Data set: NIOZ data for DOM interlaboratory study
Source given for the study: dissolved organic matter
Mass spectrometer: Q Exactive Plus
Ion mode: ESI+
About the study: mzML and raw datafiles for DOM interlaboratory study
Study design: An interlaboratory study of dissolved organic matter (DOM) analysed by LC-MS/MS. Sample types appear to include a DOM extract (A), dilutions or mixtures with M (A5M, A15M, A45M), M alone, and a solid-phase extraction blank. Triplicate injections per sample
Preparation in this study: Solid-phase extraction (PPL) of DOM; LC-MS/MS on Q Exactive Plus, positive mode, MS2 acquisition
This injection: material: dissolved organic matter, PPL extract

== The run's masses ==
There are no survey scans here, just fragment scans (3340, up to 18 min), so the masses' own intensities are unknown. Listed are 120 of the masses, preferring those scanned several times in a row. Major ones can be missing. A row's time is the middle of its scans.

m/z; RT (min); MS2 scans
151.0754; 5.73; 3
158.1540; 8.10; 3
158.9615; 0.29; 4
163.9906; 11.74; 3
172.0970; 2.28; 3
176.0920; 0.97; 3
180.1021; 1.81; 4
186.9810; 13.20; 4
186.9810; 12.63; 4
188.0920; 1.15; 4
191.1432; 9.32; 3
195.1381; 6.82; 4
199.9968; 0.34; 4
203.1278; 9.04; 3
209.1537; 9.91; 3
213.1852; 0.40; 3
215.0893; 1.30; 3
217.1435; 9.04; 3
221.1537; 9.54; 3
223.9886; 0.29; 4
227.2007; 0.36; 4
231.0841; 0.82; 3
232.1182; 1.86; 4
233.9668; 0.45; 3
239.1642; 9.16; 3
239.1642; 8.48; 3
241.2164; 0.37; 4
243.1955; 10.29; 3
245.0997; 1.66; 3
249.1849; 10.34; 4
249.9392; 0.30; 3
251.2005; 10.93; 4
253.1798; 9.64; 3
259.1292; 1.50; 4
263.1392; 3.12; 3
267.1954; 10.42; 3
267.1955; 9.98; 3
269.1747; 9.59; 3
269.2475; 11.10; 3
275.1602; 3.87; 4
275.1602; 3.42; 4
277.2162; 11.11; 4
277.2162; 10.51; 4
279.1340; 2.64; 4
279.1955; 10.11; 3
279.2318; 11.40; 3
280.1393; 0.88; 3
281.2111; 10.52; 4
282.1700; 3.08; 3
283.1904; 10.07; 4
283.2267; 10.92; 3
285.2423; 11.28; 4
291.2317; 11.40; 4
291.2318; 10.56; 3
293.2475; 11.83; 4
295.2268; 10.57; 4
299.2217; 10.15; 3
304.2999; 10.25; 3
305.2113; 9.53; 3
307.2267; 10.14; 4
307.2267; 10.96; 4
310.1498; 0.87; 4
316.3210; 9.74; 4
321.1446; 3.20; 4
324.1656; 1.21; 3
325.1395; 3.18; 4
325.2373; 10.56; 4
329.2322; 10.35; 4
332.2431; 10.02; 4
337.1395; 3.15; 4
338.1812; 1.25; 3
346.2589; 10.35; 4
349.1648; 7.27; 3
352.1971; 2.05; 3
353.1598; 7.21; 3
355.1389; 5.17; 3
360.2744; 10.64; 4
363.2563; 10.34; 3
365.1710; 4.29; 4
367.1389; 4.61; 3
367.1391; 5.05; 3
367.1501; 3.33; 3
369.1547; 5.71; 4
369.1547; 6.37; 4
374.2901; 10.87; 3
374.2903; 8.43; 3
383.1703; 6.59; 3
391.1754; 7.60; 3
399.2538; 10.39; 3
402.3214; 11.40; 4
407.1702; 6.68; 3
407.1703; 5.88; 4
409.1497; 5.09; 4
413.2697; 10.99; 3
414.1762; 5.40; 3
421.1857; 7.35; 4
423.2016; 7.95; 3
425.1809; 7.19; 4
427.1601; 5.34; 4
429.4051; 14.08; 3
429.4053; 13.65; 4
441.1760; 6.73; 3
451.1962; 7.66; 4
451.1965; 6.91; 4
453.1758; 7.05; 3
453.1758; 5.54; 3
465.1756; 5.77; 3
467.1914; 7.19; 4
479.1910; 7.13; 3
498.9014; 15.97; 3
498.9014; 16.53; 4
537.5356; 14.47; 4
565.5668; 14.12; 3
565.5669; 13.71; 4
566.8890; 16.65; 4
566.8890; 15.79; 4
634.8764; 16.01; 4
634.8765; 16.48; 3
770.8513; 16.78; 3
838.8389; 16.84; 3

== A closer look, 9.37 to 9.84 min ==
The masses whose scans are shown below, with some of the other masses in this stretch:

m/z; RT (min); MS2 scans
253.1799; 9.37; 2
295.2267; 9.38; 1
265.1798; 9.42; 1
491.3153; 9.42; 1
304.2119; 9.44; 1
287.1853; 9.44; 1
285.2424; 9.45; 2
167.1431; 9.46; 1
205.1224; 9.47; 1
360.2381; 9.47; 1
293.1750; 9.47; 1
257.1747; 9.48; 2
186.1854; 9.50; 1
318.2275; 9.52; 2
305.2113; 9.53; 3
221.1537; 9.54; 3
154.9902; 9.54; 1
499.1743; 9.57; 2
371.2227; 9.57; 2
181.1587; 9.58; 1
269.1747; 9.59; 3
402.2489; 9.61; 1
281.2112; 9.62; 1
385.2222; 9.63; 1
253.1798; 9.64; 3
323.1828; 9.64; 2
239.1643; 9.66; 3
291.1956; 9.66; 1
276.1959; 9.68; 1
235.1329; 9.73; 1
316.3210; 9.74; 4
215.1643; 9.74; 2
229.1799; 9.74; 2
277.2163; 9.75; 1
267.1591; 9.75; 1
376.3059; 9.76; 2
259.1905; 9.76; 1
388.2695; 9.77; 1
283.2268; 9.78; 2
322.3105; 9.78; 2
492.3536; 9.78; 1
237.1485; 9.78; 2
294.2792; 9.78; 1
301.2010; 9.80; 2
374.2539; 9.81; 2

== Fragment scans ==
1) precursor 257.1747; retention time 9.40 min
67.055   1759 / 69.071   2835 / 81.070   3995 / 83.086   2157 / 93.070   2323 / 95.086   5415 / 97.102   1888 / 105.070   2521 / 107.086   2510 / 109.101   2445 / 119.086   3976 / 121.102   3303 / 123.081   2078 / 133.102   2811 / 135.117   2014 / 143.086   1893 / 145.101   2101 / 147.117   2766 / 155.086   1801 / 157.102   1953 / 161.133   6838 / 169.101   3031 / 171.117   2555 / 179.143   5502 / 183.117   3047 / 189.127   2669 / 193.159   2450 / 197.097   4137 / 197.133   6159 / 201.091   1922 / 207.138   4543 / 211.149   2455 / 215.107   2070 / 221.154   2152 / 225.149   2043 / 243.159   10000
Likely the lipid FA 13:2;O2 methyl ester (C14H24O4, [M+H]+). Confidence 0.74.
Peak assignments: 67.055 C5H7+ (loss of C9H18O4); 69.071 C5H9+ (loss of C9H16O4); 81.070 C6H9+ (loss of C8H16O4); 83.086 C6H11+ (loss of C8H14O4); 93.070 C7H9+ (loss of C7H16O4); 95.086 C7H11+ (loss of C7H14O4); 97.102 C7H13+ (loss of C7H12O4); 105.070 C8H9+; 107.086 C8H11+ (loss of C6H14O4); 109.101 C8H13+ (loss of C6H12O4); 119.086 C9H11+; 121.102 C9H13+ (loss of C5H12O4); 123.081 C8H11O+ (loss of C6H14O3); 133.102 C10H13+; 135.117 C10H15+ (loss of C4H10O4); 143.086 C11H11+; 145.101 C11H13+; 147.117 C11H15+; 155.086 C12H11+; 157.102 C12H13+; 161.133 C12H17+; 169.101 C13H13+; 171.117 C13H15+; 179.143 C12H19O+ (loss of C2H6O3); 189.127 C13H17O+; 193.159 C13H21O+ (loss of CH2O2 + H2O); 207.138 C13H19O2+; 221.154 C14H21O2+ (loss of 2 H2O); 225.149 C13H21O3+ (loss of CH4O); 243.159 C13H23O4+ (loss of CH2)

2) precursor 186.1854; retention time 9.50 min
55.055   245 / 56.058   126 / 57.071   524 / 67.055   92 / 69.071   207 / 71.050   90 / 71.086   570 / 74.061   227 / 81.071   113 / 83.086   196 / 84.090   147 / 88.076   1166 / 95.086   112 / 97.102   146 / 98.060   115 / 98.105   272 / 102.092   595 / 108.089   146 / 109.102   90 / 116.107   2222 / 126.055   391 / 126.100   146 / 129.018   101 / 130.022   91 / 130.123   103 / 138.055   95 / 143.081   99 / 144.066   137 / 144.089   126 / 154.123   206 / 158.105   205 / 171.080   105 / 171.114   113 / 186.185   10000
Ion C11H24NO+, likely [M+H]+ of C11H23NO; structure open. Confidence 0.87.
Chance of each structure for C11H23NO [M+H]+: N-pentylhexanamide, CCCCCNC(=O)CCCCC (0.14); N-methyldecanamide, CCCCCCCCCC(=O)NC (0.03); other (0.83)
Peak assignments: 55.055 C4H7+ (loss of C7H17NO); 57.071 C4H9+ (loss of C7H15NO); 67.055 C5H7+; 69.071 C5H9+ (loss of C6H15NO); 71.050 C4H7O+ (loss of C7H17N); 71.086 C5H11+ (loss of C6H13NO); 74.061 C3H8NO+ (loss of C8H16); 81.071 C6H9+; 83.086 C6H11+ (loss of C5H13NO); 88.076 C4H10NO+ (loss of C7H14); 95.086 C7H11+; 97.102 C7H13+ (loss of C4H11NO); 102.092 C5H12NO+ (loss of C6H12); 109.102 C8H13+; 116.107 C6H14NO+ (loss of C5H10); 130.123 C7H16NO+ (loss of C4H8); 186.185 precursor

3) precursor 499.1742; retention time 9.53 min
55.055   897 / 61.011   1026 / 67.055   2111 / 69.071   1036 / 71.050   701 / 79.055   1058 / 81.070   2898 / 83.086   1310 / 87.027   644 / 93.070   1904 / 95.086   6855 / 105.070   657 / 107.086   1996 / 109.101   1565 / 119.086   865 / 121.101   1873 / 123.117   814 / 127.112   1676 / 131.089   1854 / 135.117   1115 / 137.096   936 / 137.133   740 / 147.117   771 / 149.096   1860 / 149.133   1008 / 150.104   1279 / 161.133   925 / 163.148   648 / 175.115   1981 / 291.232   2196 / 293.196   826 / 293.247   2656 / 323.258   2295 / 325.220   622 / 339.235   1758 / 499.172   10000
Low-mass fragments fit 161.133 C12H17+, 149.133 C11H17+, 149.096 C10H13O+, 147.117 C11H15+, 137.133 C10H17+, 137.096 C9H13O+, 135.117 C10H15+, 127.112 C8H15O+, 123.117 C9H15+, 121.101 C9H13+, 119.086 C9H11+, 109.101 C8H13+, 107.086 C8H11+, 105.070 C8H9+, 95.086 C7H11+, 93.070 C7H9+, 83.086 C6H11+, 81.070 C6H9+, 79.055 C6H7+, 71.050 C4H7O+, 69.071 C5H9+, 67.055 C5H7+. No confident formula. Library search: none.

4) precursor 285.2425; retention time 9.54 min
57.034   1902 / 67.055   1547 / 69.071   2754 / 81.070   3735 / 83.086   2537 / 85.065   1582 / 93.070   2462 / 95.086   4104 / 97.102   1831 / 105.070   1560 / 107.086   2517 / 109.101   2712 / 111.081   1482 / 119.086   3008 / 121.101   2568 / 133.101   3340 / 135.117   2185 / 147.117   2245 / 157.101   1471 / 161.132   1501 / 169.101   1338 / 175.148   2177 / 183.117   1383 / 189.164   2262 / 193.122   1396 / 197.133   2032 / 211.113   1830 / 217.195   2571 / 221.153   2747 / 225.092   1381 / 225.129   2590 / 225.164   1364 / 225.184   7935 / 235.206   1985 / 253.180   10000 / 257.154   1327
Tentative composition C17H33O3+. Confidence 0.84.
Peak assignments: 57.034 C3H5O+; 67.055 C5H7+; 69.071 C5H9+; 81.070 C6H9+; 83.086 C6H11+; 85.065 C5H9O+; 93.070 C7H9+; 95.086 C7H11+ (loss of C10H22O3); 97.102 C7H13+ (loss of C10H20O3); 105.070 C8H9+; 107.086 C8H11+; 109.101 C8H13+ (loss of C9H20O3); 111.081 C7H11O+ (loss of C10H22O2); 119.086 C9H11+; 121.101 C9H13+; 133.101 C10H13+; 135.117 C10H15+; 147.117 C11H15+; 189.164 C14H21+; 217.195 C16H25+; 235.206 C16H27O+

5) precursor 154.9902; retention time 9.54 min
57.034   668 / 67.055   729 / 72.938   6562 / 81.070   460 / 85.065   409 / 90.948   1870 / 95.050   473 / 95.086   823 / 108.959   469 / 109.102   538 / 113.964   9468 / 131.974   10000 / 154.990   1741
Likely inorganic or metal-containing ion. Confidence 0.80.

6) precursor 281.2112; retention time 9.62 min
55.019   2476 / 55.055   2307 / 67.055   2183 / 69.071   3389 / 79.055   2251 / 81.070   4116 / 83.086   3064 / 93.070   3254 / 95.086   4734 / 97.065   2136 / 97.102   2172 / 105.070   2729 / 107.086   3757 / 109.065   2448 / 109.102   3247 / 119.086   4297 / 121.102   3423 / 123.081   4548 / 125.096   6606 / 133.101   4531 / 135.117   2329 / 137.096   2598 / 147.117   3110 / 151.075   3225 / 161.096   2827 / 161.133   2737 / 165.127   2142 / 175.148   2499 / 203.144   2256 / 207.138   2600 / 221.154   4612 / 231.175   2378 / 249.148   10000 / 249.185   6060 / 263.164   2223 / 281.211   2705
Composition C17H29O3+; not identified further. Confidence 1.00.
Peak assignments: 55.019 C3H3O+; 55.055 C4H7+; 67.055 C5H7+; 69.071 C5H9+; 79.055 C6H7+; 81.070 C6H9+; 83.086 C6H11+ (loss of C11H18O3); 93.070 C7H9+ (loss of C10H20O3); 95.086 C7H11+ (loss of C10H18O3); 97.065 C6H9O+ (loss of C11H20O2); 97.102 C7H13+ (loss of C10H16O3); 105.070 C8H9+ (loss of C9H20O3); 107.086 C8H11+ (loss of C9H18O3); 109.065 C7H9O+ (loss of C10H20O2); 109.102 C8H13+ (loss of C9H16O3); 119.086 C9H11+ (loss of C8H18O3); 121.102 C9H13+ (loss of C8H16O3); 123.081 C8H11O+ (loss of C9H18O2); 125.096 C8H13O+ (loss of C9H16O2); 133.101 C10H13+ (loss of C7H16O3); 135.117 C10H15+ (loss of C7H14O3); 137.096 C9H13O+ (loss of C8H16O2); 147.117 C11H15+ (loss of C6H14O3); 151.075 C9H11O2+ (loss of C8H18O); 161.133 C12H17+ (loss of C5H12O3); 165.127 C11H17O+ (loss of C6H12O2); 175.148 C13H19+ (loss of C4H10O3); 203.144 C14H19O+; 207.138 C13H19O2+ (loss of C4H10O); 221.154 C14H21O2+ (loss of C3H8O); 231.175 C16H23O+; 249.185 C16H25O2+ (loss of CH4O); 281.211 precursor

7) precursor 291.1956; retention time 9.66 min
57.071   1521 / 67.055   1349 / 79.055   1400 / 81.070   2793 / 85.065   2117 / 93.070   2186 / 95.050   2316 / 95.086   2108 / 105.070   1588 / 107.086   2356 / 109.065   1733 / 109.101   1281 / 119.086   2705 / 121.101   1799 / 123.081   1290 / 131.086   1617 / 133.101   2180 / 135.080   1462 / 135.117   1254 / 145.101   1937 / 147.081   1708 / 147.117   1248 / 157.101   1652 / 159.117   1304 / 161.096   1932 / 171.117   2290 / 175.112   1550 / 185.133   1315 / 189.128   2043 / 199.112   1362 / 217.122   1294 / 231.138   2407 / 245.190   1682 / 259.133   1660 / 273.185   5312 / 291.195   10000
Composition C18H27O3+; not identified further. Confidence 1.00.
Peak assignments: 57.071 C4H9+; 67.055 C5H7+; 79.055 C6H7+; 81.070 C6H9+; 85.065 C5H9O+; 93.070 C7H9+ (loss of C11H18O3); 95.050 C6H7O+ (loss of C12H20O2); 95.086 C7H11+ (loss of C11H16O3); 105.070 C8H9+ (loss of C10H18O3); 107.086 C8H11+ (loss of C10H16O3); 109.065 C7H9O+ (loss of C11H18O2); 109.101 C8H13+ (loss of C10H14O3); 119.086 C9H11+ (loss of C9H16O3); 121.101 C9H13+ (loss of C9H14O3); 123.081 C8H11O+ (loss of C10H16O2); 131.086 C10H11+ (loss of C8H16O3); 133.101 C10H13+ (loss of C8H14O3); 135.080 C9H11O+ (loss of C9H16O2); 135.117 C10H15+ (loss of C8H12O3); 145.101 C11H13+ (loss of C7H14O3); 147.081 C10H11O+ (loss of C8H16O2); 147.117 C11H15+ (loss of C7H12O3); 157.101 C12H13+ (loss of C6H14O3); 159.117 C12H15+ (loss of C6H12O3); 161.096 C11H13O+ (loss of C7H14O2); 171.117 C13H15+ (loss of C5H12O3); 175.112 C12H15O+ (loss of C6H12O2); 185.133 C14H17+ (loss of C4H10O3); 189.128 C13H17O+ (loss of C5H10O2); 217.122 C14H17O2+ (loss of C4H10O); 231.138 C15H19O2+ (loss of C3H8O); 245.190 C17H25O+ (loss of CH2O2); 273.185 C18H25O2+ (loss of H2O); 291.195 precursor

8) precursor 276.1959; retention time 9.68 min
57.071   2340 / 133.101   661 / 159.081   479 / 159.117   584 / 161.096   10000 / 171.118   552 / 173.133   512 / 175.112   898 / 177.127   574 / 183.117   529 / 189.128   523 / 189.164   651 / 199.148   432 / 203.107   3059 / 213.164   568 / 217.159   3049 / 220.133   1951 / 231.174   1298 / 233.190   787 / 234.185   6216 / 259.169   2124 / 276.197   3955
Composition C17H26NO2+; not identified further. Confidence 0.98.
Peak assignments: 57.071 C4H9+; 133.101 C10H13+ (loss of C7H13NO2); 159.081 C11H11O+ (loss of C6H15NO); 159.117 C12H15+ (loss of C5H11NO2); 161.096 C11H13O+ (loss of C6H13NO); 171.118 C13H15+ (loss of C4H11NO2); 173.133 C13H17+ (loss of C4H9NO2); 175.112 C12H15O+ (loss of C5H11NO); 177.127 C12H17O+ (loss of C5H9NO); 183.117 C14H15+; 189.128 C13H17O+ (loss of C4H9NO); 189.164 C14H21+ (loss of C3H5NO2); 199.148 C15H19+ (loss of C2H7NO2); 203.107 C13H15O2+ (loss of C4H11N); 213.164 C16H21+ (loss of CH5NO2); 217.159 C15H21O+ (loss of C2H5NO); 220.133 C13H18NO2+ (loss of C4H8); 231.174 C16H23O+ (loss of CH3NO); 233.190 C16H25O+ (loss of HNCO); 234.185 C15H24NO+ (loss of C2H2O); 259.169 C17H23O2+ (loss of NH3); 276.197 precursor

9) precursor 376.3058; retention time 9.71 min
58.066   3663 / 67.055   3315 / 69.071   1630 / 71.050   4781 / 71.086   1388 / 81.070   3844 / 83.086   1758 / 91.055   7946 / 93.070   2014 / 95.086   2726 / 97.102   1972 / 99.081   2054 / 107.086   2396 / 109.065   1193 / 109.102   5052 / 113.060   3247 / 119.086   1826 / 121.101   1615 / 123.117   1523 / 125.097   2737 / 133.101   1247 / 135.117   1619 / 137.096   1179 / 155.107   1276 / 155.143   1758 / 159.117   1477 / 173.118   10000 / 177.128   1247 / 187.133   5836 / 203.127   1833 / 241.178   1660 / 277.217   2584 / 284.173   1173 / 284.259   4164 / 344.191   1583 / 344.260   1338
Composition C20H42NO5+; not identified further. Confidence 0.90. Class: Fatty Acyls.
Peak assignments: 67.055 C5H7+; 69.071 C5H9+; 71.050 C4H7O+; 71.086 C5H11+; 81.070 C6H9+; 83.086 C6H11+; 91.055 C7H7+; 93.070 C7H9+; 95.086 C7H11+; 97.102 C7H13+; 99.081 C6H11O+; 107.086 C8H11+; 109.065 C7H9O+; 109.102 C8H13+; 113.060 C6H9O2+; 119.086 C9H11+; 121.101 C9H13+; 123.117 C9H15+; 125.097 C8H13O+; 133.101 C10H13+; 135.117 C10H15+; 137.096 C9H13O+; 155.107 C9H15O2+; 155.143 C10H19O+; 159.117 C12H15+; 173.118 C9H17O3+; 177.128 C12H17O+; 187.133 C10H19O3+ (loss of C10H23NO2); 203.127 C10H19O4+ (loss of C10H23NO); 277.217 C18H29O2+; 284.259 C17H34NO2+ (loss of C3H8O3)

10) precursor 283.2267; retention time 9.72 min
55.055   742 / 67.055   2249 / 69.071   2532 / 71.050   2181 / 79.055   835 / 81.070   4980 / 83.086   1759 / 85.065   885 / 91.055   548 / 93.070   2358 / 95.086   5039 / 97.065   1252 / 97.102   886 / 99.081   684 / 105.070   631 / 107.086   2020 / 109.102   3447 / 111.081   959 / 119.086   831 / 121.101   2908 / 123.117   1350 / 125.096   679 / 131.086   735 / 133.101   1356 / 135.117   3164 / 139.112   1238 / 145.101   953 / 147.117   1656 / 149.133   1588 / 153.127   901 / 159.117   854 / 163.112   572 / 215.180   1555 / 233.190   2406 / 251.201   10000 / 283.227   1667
Composition C17H31O3+; not identified further. Confidence 0.99.
Peak assignments: 55.055 C4H7+; 67.055 C5H7+; 69.071 C5H9+; 71.050 C4H7O+; 79.055 C6H7+; 81.070 C6H9+; 83.086 C6H11+; 85.065 C5H9O+ (loss of C12H22O2); 91.055 C7H7+; 93.070 C7H9+ (loss of C10H22O3); 95.086 C7H11+ (loss of C10H20O3); 97.065 C6H9O+ (loss of C11H22O2); 97.102 C7H13+ (loss of C10H18O3); 99.081 C6H11O+ (loss of C11H20O2); 105.070 C8H9+; 107.086 C8H11+ (loss of C9H20O3); 109.102 C8H13+ (loss of C9H18O3); 111.081 C7H11O+ (loss of C10H20O2); 119.086 C9H11+; 121.101 C9H13+ (loss of C8H18O3); 123.117 C9H15+ (loss of C8H16O3); 125.096 C8H13O+ (loss of C9H18O2); 131.086 C10H11+; 133.101 C10H13+; 135.117 C10H15+ (loss of C7H16O3); 139.112 C9H15O+ (loss of C8H16O2); 145.101 C11H13+; 147.117 C11H15+; 149.133 C11H17+ (loss of C6H14O3); 153.127 C10H17O+ (loss of C7H14O2); 215.180 C16H23+; 233.190 C16H25O+; 251.201 C16H27O2+ (loss of CH4O); 283.227 precursor

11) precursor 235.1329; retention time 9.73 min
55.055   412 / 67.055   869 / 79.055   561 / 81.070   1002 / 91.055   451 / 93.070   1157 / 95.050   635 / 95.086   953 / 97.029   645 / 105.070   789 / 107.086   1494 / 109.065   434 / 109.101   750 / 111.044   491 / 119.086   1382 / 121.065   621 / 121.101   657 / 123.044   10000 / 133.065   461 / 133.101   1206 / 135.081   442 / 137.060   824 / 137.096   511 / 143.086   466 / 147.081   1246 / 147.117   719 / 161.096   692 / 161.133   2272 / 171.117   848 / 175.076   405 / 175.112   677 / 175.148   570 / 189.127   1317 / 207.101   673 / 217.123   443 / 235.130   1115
Composition C14H19O3+; not identified further. Confidence 1.00.
Peak assignments: 55.055 C4H7+ (loss of C10H12O3); 67.055 C5H7+ (loss of C9H12O3); 79.055 C6H7+ (loss of C8H12O3); 81.070 C6H9+ (loss of C8H10O3); 91.055 C7H7+ (loss of C7H12O3); 93.070 C7H9+ (loss of C7H10O3); 95.050 C6H7O+ (loss of C8H12O2); 95.086 C7H11+ (loss of C7H8O3); 97.029 C5H5O2+ (loss of C9H14O); 105.070 C8H9+ (loss of C6H10O3); 107.086 C8H11+ (loss of C6H8O3); 109.065 C7H9O+ (loss of C7H10O2); 109.101 C8H13+ (loss of C6H6O3); 111.044 C6H7O2+ (loss of C8H12O); 119.086 C9H11+ (loss of C5H8O3); 121.065 C8H9O+ (loss of C6H10O2); 121.101 C9H13+ (loss of C5H6O3); 123.044 C7H7O2+ (loss of C7H12O); 133.065 C9H9O+ (loss of C5H10O2); 133.101 C10H13+ (loss of C4H6O3); 135.081 C9H11O+ (loss of C5H8O2); 137.060 C8H9O2+ (loss of C6H10O); 137.096 C9H13O+ (loss of C5H6O2); 143.086 C11H11+ (loss of C3H8O3); 147.081 C10H11O+ (loss of C4H8O2); 147.117 C11H15+ (loss of C3H4O3); 161.096 C11H13O+ (loss of C3H6O2); 161.133 C12H17+ (loss of C2H2O3); 171.117 C13H15+ (loss of CH2O2 + H2O); 175.076 C11H11O2+ (loss of C3H8O); 175.112 C12H15O+ (loss of C2H4O2); 189.127 C13H17O+ (loss of CH2O2); 217.123 C14H17O2+ (loss of H2O)

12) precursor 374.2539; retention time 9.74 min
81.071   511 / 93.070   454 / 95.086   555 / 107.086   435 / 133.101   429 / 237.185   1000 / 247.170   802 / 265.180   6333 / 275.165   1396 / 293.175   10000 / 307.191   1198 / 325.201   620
Ion C19H36NO6+, likely [M+NH4]+ of C19H32O6; structure open. Confidence 0.98.
Peak assignments: 81.071 C6H9+; 93.070 C7H9+; 95.086 C7H11+; 107.086 C8H11+; 133.101 C10H13+; 237.185 C15H25O2+ (loss of C4H11NO4); 247.170 C16H23O2+; 265.180 C16H25O3+; 275.165 C17H23O3+; 293.175 C17H25O4+; 307.191 C18H27O4+; 325.201 C18H29O5+

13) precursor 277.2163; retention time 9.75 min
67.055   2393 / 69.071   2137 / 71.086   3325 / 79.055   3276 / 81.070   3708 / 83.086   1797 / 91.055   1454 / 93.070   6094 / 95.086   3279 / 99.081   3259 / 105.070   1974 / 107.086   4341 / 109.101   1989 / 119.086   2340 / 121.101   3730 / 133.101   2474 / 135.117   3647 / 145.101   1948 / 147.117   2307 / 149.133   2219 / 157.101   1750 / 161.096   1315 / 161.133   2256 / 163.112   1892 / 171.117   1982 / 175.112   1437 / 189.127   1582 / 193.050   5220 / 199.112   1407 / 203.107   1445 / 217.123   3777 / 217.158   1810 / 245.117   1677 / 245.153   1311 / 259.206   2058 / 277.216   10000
Composition C18H29O2+; not identified further. Possibly formed in the source. Confidence 1.00.
Peak assignments: 67.055 C5H7+; 69.071 C5H9+; 71.086 C5H11+; 79.055 C6H7+ (loss of C12H22O2); 81.070 C6H9+ (loss of C12H20O2); 83.086 C6H11+ (loss of C12H18O2); 91.055 C7H7+ (loss of C11H22O2); 93.070 C7H9+ (loss of C11H20O2); 95.086 C7H11+ (loss of C11H18O2); 99.081 C6H11O+ (loss of C12H18O); 105.070 C8H9+ (loss of C10H20O2); 107.086 C8H11+ (loss of C10H18O2); 109.101 C8H13+ (loss of C10H16O2); 119.086 C9H11+ (loss of C9H18O2); 121.101 C9H13+ (loss of C9H16O2); 133.101 C10H13+ (loss of C8H16O2); 135.117 C10H15+ (loss of C8H14O2); 145.101 C11H13+ (loss of C7H16O2); 147.117 C11H15+ (loss of C7H14O2); 149.133 C11H17+ (loss of C7H12O2); 161.096 C11H13O+ (loss of C7H16O); 161.133 C12H17+ (loss of C6H12O2); 163.112 C11H15O+ (loss of C7H14O); 175.112 C12H15O+ (loss of C6H14O); 189.127 C13H17O+ (loss of C5H12O); 259.206 C18H27O+ (loss of H2O); 277.216 precursor

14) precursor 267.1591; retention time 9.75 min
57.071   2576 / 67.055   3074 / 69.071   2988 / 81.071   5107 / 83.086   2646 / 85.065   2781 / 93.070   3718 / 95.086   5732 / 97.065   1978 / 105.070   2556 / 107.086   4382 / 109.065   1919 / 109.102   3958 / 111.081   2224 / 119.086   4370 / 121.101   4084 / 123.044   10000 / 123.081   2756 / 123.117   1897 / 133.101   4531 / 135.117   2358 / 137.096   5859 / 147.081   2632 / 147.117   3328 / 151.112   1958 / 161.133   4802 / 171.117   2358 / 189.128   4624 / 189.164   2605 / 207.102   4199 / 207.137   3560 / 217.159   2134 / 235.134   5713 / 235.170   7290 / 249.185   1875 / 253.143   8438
Ion C15H23O4+, likely [M+H]+ of C15H22O4; structure open. Confidence 0.82.
Peak assignments: 57.071 C4H9+; 67.055 C5H7+; 69.071 C5H9+ (loss of C10H14O4); 81.071 C6H9+ (loss of C9H14O4); 83.086 C6H11+ (loss of C9H12O4); 85.065 C5H9O+ (loss of C10H14O3); 93.070 C7H9+ (loss of C8H14O4); 95.086 C7H11+ (loss of C8H12O4); 97.065 C6H9O+ (loss of C9H14O3); 105.070 C8H9+ (loss of C7H14O4); 107.086 C8H11+ (loss of C7H12O4); 109.065 C7H9O+ (loss of C8H14O3); 109.102 C8H13+ (loss of C7H10O4); 111.081 C7H11O+ (loss of C8H12O3); 119.086 C9H11+ (loss of C6H12O4); 121.101 C9H13+ (loss of C6H10O4); 123.044 C7H7O2+ (loss of C8H16O2); 123.081 C8H11O+ (loss of C7H12O3); 123.117 C9H15+ (loss of C6H8O4); 133.101 C10H13+ (loss of C5H10O4); 135.117 C10H15+ (loss of C5H8O4); 137.096 C9H13O+ (loss of C6H10O3); 147.081 C10H11O+ (loss of C5H12O3); 147.117 C11H15+ (loss of C4H8O4); 151.112 C10H15O+ (loss of C5H8O3); 161.133 C12H17+ (loss of C3H6O4); 171.117 C13H15+; 189.128 C13H17O+ (loss of C2H6O3); 189.164 C14H21+ (loss of CH2O4); 207.102 C12H15O3+ (loss of C3H8O); 235.134 C14H19O3+ (loss of CH4O); 253.143 C14H21O4+ (loss of CH2)

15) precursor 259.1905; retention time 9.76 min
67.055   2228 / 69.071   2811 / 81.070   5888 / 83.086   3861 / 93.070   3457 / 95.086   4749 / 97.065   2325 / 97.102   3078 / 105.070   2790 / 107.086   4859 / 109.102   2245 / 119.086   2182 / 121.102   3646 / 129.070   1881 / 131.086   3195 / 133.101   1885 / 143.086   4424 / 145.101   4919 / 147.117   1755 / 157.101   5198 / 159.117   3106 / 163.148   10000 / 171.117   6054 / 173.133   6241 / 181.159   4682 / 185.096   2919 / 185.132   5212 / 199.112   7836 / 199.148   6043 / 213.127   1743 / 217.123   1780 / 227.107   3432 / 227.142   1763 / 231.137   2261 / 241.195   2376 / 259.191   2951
Ion C14H27O4+, likely [M+H]+ of C14H26O4; structure open. Confidence 0.95.
Chance of each structure for C14H26O4 [M+H]+: 12-acetyloxydodecanoic acid, CC(=O)OCCCCCCCCCCCC(=O)O (0.21); other (0.79)
Peak assignments: 67.055 C5H7+ (loss of C9H20O4); 69.071 C5H9+ (loss of C9H18O4); 81.070 C6H9+ (loss of C8H18O4); 83.086 C6H11+ (loss of C8H16O4); 93.070 C7H9+; 95.086 C7H11+ (loss of C7H16O4); 97.065 C6H9O+ (loss of C8H18O3); 97.102 C7H13+ (loss of C7H14O4); 105.070 C8H9+; 107.086 C8H11+; 109.102 C8H13+ (loss of C6H14O4); 119.086 C9H11+; 121.102 C9H13+; 129.070 C10H9+; 131.086 C10H11+; 133.101 C10H13+; 143.086 C11H11+; 145.101 C11H13+; 147.117 C11H15+; 157.101 C12H13+; 159.117 C12H15+; 163.148 C12H19+; 171.117 C13H15+; 173.133 C13H17+; 181.159 C12H21O+ (loss of C2H6O3); 259.191 precursor

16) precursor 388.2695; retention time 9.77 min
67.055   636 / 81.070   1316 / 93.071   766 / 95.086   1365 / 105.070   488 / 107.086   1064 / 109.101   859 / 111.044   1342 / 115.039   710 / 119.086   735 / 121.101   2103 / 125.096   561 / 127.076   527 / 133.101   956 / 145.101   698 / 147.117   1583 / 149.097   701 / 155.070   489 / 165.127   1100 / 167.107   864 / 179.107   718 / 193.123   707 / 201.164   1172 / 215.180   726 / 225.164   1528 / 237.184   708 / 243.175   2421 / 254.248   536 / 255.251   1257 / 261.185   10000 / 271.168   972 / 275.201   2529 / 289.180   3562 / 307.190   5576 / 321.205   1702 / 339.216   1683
Ion C20H38NO6+, likely [M+NH4]+ of C20H34O6; structure open. Confidence 0.97.
Peak assignments: 67.055 C5H7+; 81.070 C6H9+; 93.071 C7H9+; 95.086 C7H11+; 105.070 C8H9+; 107.086 C8H11+; 109.101 C8H13+; 111.044 C6H7O2+; 115.039 C5H7O3+; 119.086 C9H11+; 121.101 C9H13+; 125.096 C8H13O+; 127.076 C7H11O2+; 133.101 C10H13+; 145.101 C11H13+; 147.117 C11H15+; 149.097 C10H13O+; 155.070 C8H11O3+; 165.127 C11H17O+; 167.107 C10H15O2+; 179.107 C11H15O2+; 193.123 C12H17O2+; 201.164 C15H21+; 225.164 C17H21+; 243.175 C17H23O+; 254.248 C16H32NO+ (loss of C4H6O5); 261.185 C17H25O2+; 275.201 C18H27O2+

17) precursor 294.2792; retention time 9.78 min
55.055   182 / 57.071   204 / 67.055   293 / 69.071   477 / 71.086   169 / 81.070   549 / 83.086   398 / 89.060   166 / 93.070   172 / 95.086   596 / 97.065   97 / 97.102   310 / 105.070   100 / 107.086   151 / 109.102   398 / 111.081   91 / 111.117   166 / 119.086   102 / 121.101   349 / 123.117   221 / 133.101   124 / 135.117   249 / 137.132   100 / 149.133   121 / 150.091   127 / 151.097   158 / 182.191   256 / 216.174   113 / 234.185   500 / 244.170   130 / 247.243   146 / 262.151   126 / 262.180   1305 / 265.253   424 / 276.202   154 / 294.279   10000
Composition C19H36NO+; not identified further. Confidence 1.00.
Peak assignments: 55.055 C4H7+; 57.071 C4H9+; 67.055 C5H7+; 69.071 C5H9+; 71.086 C5H11+; 81.070 C6H9+; 83.086 C6H11+; 93.070 C7H9+; 95.086 C7H11+ (loss of C12H25NO); 97.065 C6H9O+ (loss of C13H27N); 97.102 C7H13+ (loss of C12H23NO); 105.070 C8H9+; 107.086 C8H11+ (loss of C11H25NO); 109.102 C8H13+ (loss of C11H23NO); 111.081 C7H11O+ (loss of C12H25N); 111.117 C8H15+ (loss of C11H21NO); 119.086 C9H11+; 121.101 C9H13+ (loss of C10H23NO); 123.117 C9H15+ (loss of C10H21NO); 133.101 C10H13+; 135.117 C10H15+ (loss of C9H21NO); 137.132 C10H17+ (loss of C9H19NO); 149.133 C11H17+ (loss of C8H19NO); 182.191 C12H24N+ (loss of C7H12O); 247.243 C18H31+ (loss of CH5NO); 265.253 C18H33O+ (loss of CH3N); 294.279 precursor

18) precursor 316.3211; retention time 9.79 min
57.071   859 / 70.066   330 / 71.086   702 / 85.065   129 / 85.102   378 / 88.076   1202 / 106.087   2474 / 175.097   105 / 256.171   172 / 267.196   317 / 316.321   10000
Composition C19H42NO2+; not identified further. Confidence 1.00.
Peak assignments: 57.071 C4H9+; 71.086 C5H11+; 85.065 C5H9O+; 85.102 C6H13+; 316.321 precursor

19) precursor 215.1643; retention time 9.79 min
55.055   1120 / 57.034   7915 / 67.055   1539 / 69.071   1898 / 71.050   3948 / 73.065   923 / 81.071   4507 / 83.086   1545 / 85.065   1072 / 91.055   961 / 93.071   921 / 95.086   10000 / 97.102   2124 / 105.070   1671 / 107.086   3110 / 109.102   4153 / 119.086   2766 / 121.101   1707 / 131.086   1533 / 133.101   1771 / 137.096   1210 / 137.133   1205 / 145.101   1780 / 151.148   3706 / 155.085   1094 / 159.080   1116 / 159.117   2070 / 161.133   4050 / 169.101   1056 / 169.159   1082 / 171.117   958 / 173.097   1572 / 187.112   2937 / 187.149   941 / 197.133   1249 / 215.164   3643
Composition C12H23O3+; not identified further. Confidence 1.00.
Peak assignments: 55.055 C4H7+ (loss of C8H16O3); 57.034 C3H5O+ (loss of C9H18O2); 67.055 C5H7+ (loss of C7H16O3); 69.071 C5H9+ (loss of C7H14O3); 71.050 C4H7O+ (loss of C8H16O2); 73.065 C4H9O+ (loss of C8H14O2); 81.071 C6H9+ (loss of C6H14O3); 83.086 C6H11+ (loss of C6H12O3); 85.065 C5H9O+ (loss of C7H14O2); 91.055 C7H7+; 93.071 C7H9+; 95.086 C7H11+ (loss of C5H12O3); 97.102 C7H13+ (loss of C5H10O3); 105.070 C8H9+; 107.086 C8H11+; 109.102 C8H13+ (loss of C4H10O3); 119.086 C9H11+; 121.101 C9H13+; 131.086 C10H11+; 133.101 C10H13+; 137.096 C9H13O+; 137.133 C10H17+ (loss of C2H6O3); 145.101 C11H13+; 151.148 C11H19+ (loss of CH2O2 + H2O); 161.133 C12H17+ (loss of 3 H2O); 169.159 C11H21O+ (loss of CH2O2); 215.164 precursor

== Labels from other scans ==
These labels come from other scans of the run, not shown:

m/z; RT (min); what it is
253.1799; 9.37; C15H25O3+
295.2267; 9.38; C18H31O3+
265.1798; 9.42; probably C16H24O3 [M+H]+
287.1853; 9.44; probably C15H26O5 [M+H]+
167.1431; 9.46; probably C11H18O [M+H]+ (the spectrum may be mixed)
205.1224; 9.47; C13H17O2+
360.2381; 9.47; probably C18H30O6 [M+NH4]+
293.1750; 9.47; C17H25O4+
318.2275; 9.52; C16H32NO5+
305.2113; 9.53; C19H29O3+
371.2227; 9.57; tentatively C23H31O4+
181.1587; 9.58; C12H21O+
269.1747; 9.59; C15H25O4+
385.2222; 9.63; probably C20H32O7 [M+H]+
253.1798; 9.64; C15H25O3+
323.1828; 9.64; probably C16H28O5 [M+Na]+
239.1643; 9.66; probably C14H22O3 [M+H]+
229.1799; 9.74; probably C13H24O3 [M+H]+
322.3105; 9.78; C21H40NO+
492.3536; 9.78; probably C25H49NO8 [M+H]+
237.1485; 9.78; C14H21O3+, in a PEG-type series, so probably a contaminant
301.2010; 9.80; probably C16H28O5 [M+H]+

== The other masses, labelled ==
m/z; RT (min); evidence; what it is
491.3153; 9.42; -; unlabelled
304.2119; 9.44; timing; probably [M+NH4]+ of the molecule that gives 287.1853 (C15H26O5)
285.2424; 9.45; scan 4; tentatively C17H33O3+
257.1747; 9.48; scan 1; likely FA 13:2;O2 methyl ester, C14H24O4 [M+H]+
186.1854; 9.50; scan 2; probably C11H23NO [M+H]+
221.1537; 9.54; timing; probably [M+H-2H2O]+ of the molecule that gives 257.1747 (likely FA 13:2;O2 methyl ester)
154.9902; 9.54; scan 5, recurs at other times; probably an inorganic or metal-containing ion (perhaps background, or a peak's tail)
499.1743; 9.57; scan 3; unlabelled
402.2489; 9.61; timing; probably [M+NH4]+ of the molecule that gives 385.2222 (C20H32O7)
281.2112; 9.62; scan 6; C17H29O3+
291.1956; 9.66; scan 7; C18H27O3+
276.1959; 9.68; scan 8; C17H26NO2+
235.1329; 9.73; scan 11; C14H19O3+
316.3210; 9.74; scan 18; C19H42NO2+
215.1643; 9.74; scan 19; C12H23O3+
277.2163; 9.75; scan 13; C18H29O2+
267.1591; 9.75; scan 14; probably C15H22O4 [M+H]+
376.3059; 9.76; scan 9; C20H42NO5+
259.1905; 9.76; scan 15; probably C14H26O4 [M+H]+
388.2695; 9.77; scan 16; probably C20H34O6 [M+NH4]+
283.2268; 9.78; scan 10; C17H31O3+
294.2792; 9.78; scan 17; C19H36NO+
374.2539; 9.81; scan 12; probably C19H32O6 [M+NH4]+

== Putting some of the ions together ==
- At 9.44 min, 2 masses probably come from one molecule, C15H26O5: 287.1853 [M+H]+ and 304.2119 [M+NH4]+.
- At 9.48 min, 2 masses probably come from one molecule, likely FA 13:2;O2 methyl ester (C14H24O4): 257.1747 [M+H]+ and 221.1537 [M+H-2H2O]+.
- At 9.63 min, 2 masses probably come from one molecule, C20H32O7: 385.2222 [M+H]+ and 402.2489 [M+NH4]+.